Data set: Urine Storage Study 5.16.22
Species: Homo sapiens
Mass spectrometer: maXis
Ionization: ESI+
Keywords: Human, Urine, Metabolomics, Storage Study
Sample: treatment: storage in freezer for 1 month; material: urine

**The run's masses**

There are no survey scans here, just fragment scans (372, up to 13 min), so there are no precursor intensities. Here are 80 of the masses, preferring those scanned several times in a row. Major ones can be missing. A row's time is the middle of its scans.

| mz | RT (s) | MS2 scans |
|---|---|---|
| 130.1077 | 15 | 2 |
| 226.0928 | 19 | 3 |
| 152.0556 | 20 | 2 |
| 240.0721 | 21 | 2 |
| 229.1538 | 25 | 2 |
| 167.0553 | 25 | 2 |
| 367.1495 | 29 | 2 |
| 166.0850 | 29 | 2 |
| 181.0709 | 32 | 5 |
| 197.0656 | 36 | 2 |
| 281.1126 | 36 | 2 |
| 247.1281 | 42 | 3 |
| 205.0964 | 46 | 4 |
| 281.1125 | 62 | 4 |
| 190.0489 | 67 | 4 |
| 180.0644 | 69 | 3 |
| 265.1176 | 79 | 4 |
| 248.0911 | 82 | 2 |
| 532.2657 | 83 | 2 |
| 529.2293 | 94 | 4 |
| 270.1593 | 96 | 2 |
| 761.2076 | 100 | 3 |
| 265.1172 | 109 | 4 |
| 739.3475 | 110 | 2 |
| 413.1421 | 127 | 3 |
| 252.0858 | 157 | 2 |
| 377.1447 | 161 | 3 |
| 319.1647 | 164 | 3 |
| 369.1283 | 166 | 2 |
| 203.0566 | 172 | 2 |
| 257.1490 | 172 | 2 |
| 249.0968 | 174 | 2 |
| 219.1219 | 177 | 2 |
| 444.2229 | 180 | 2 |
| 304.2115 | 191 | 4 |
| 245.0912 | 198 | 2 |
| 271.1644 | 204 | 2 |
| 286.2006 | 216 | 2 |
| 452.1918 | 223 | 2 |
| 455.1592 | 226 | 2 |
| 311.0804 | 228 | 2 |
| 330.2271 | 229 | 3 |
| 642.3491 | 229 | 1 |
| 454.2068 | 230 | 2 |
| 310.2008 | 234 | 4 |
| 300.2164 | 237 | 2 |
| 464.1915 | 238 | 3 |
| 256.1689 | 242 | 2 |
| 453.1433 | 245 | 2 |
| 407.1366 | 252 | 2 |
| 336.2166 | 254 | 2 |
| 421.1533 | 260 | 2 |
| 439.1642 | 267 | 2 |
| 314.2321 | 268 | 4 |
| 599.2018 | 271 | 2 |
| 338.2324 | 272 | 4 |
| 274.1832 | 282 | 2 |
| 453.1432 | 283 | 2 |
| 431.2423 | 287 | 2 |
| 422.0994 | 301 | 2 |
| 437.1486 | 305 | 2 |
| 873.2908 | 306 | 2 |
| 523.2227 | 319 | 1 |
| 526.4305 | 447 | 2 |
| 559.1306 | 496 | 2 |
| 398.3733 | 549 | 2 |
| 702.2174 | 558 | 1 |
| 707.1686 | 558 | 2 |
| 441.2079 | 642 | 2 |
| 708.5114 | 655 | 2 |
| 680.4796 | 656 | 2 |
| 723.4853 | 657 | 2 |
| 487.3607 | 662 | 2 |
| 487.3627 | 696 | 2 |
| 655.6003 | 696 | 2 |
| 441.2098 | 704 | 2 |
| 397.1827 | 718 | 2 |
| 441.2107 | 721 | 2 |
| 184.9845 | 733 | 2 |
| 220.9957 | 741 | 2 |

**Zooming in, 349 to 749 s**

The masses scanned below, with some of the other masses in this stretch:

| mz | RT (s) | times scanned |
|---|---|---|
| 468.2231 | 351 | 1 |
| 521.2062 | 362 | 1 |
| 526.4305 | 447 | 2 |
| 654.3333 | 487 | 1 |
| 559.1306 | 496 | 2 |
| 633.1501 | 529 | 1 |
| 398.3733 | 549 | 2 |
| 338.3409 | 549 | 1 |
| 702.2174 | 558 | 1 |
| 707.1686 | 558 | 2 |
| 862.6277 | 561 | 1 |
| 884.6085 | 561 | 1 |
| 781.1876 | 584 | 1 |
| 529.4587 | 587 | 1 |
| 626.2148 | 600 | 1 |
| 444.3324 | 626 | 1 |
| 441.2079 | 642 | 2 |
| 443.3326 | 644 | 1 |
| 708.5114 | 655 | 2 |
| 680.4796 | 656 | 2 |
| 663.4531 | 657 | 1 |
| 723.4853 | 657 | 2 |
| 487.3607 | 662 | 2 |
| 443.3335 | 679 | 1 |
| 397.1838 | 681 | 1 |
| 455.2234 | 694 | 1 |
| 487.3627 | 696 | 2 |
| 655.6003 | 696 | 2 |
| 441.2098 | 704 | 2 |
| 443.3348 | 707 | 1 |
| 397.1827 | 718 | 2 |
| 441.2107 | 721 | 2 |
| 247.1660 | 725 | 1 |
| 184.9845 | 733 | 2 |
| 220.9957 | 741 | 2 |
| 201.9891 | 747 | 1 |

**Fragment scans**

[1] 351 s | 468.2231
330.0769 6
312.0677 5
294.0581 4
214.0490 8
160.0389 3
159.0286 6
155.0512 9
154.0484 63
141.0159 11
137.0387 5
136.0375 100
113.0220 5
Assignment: Likely formula C23H33NO9 ([M+H]+, ion C23H34NO9+).
Peak assignments:
  m/z 113.0220 C5H5O3+
  m/z 136.0375 C7H6NO2+
  m/z 154.0484 C7H8NO3+
  m/z 214.0490 C12H8NO3+
  m/z 294.0581 C13H12NO7+
  m/z 312.0677 C13H14NO8+

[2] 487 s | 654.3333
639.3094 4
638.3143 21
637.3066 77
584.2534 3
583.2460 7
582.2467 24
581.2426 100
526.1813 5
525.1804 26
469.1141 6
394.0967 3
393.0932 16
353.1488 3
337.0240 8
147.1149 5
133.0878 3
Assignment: Best ion formula, uncertain: C33H54NO8P2+. This spectrum alone may not be enough to confirm it.

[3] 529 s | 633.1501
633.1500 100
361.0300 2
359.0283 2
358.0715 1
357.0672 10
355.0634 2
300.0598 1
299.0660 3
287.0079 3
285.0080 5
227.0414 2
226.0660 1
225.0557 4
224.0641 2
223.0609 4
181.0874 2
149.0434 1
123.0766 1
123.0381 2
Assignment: Likely siloxane background ion.

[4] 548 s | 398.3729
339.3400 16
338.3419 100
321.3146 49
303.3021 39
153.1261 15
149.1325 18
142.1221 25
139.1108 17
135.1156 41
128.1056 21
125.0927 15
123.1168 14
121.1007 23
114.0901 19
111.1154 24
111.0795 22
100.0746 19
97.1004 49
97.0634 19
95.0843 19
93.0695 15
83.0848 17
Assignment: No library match. No formula scored well. By mass alone: 153.1261 C10H17O+, 142.1221 C8H16NO+, 139.1108 C9H15O+, 135.1156 C10H15+, 121.1007 C9H13+, 111.1154 C8H15+, 111.0795 C7H11O+, 97.1004 C7H13+, 95.0843 C7H11+, 93.0695 C7H9+, 83.0848 C6H11+.

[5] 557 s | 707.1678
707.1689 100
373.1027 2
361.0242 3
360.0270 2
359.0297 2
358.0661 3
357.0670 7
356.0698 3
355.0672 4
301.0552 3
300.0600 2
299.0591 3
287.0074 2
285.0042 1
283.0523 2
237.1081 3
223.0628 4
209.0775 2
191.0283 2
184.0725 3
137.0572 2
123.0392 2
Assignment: Likely siloxane background ion. This scan alone may not settle the call.

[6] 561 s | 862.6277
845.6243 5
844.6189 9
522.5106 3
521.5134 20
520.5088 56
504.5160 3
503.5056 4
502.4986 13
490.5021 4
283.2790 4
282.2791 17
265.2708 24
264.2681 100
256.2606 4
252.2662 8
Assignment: Best ion formula, uncertain: C46H88NO13+. This scan alone may not settle the call.

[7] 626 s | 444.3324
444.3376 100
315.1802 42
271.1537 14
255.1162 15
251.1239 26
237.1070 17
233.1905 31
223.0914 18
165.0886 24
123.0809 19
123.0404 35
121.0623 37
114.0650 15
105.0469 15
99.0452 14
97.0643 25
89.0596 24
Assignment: The ion is C24H46NO6+. This scan alone may not settle the call.

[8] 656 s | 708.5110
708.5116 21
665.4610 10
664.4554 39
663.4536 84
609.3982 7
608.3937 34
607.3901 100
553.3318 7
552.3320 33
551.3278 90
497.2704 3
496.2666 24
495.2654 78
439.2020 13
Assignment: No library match. Ranked ion formulas (unconfirmed): C51H66NO+, score 0.09.

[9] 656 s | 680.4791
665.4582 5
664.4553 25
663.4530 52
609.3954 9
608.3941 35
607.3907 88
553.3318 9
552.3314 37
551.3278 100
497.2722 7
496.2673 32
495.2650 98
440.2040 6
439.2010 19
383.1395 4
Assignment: Best ion formula, uncertain: C42H67NO4P+. This scan alone may not settle the call.

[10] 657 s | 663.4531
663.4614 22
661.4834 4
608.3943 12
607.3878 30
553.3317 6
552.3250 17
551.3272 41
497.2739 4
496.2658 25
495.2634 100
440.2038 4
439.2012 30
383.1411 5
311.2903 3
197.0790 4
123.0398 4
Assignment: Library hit: Tris(2,4-di-tert-butylphenyl)phosphate; C42H63O4P; [M+H]+; CC(C)(C)c1ccc(OP(=O)(Oc2ccc(C(C)(C)C)cc2C(C)(C)C)Oc2ccc(C(C)(C)C)cc2C(C)(C)C)c(C(C)(C)C)c1. A positional isomer or stereoisomer could give the same spectrum. Compound class: Organic acids and derivatives / Organic phosphoric acids and derivatives.
Peak assignments:
  m/z 439.2012 C26H32O4P+
  m/z 495.2634 C30H40O4P+
  m/z 607.3878 C38H56O4P+ (loss of C4H8)
  m/z 608.3943 C38H57O4P+•

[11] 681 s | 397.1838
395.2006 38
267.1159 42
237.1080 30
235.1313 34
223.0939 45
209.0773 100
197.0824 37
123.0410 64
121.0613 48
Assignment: Best ion formula, uncertain: C20H29O8+. This scan alone may not settle the call. Much of the strong signal is not assigned to this ion.

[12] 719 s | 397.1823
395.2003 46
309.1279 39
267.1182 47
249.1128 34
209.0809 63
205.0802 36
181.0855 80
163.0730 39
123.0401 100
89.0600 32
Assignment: The ion is C18H30NaO8+. This scan alone may not settle the call.

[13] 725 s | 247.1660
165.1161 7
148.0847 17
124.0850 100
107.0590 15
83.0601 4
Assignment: Best ion formula, uncertain: C12H19N6+. This spectrum alone may not be enough to confirm it.
Peak assignments:
  m/z 107.0590 C6H7N2+
  m/z 124.0850 C6H10N3+

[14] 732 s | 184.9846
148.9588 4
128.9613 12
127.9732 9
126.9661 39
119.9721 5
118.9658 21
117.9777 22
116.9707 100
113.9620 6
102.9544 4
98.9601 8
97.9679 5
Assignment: Likely inorganic or metal-containing ion.

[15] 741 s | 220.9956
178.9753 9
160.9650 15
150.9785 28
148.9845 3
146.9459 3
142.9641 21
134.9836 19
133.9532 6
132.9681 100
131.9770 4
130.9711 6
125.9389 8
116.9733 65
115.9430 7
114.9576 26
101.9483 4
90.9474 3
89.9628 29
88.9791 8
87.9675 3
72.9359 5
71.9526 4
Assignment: Likely inorganic or metal-containing ion.

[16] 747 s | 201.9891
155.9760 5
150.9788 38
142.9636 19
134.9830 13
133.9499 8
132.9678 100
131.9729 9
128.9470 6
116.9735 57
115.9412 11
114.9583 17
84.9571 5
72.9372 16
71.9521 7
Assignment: Likely inorganic or metal-containing ion.

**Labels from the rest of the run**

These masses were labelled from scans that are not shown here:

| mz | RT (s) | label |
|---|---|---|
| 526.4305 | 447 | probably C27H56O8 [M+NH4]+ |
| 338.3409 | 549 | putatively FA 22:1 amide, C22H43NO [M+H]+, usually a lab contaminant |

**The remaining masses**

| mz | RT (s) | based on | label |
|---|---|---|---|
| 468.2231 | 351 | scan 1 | probably C23H33NO9 [M+H]+ |
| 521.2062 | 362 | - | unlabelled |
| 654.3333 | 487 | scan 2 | tentatively C33H54NO8P2+ |
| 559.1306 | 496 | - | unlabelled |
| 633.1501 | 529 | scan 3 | probably a siloxane background ion |
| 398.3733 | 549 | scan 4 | unlabelled |
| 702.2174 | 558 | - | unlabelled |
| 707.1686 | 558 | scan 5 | probably a siloxane background ion |
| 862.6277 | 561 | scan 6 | tentatively C46H88NO13+ |
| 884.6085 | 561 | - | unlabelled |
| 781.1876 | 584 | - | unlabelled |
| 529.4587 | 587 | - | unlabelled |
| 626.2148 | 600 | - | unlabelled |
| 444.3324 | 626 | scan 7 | probably C24H46NO6+ |
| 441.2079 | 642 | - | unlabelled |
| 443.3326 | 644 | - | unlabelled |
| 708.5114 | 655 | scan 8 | unlabelled |
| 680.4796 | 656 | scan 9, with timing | probably [M+NH4]+ of the molecule that gives 663.4531 (putatively Tris(2,4-di-tert-butylphenyl)phosphate), usually a lab contaminant |
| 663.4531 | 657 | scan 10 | putatively Tris(2,4-di-tert-butylphenyl)phosphate, C42H63O4P [M+H]+, usually a lab contaminant |
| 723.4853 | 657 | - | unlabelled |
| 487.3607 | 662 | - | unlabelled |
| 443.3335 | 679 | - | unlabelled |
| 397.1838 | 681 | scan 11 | tentatively C20H29O8+ (the spectrum may be mixed) |
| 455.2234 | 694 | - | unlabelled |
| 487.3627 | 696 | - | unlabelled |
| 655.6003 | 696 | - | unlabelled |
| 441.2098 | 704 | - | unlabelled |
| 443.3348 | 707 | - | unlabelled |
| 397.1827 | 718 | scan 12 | probably C18H30NaO8+ |
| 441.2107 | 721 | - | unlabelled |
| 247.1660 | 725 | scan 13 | tentatively C12H19N6+ |
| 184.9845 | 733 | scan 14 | probably an inorganic or metal-containing ion |
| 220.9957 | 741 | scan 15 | probably an inorganic or metal-containing ion |
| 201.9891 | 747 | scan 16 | probably an inorganic or metal-containing ion |

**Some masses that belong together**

- At 657 s, 2 masses probably come from one molecule, putatively Tris(2,4-di-tert-butylphenyl)phosphate (C42H63O4P), usually a lab contaminant: 663.4531 [M+H]+ and 680.4796 [M+NH4]+.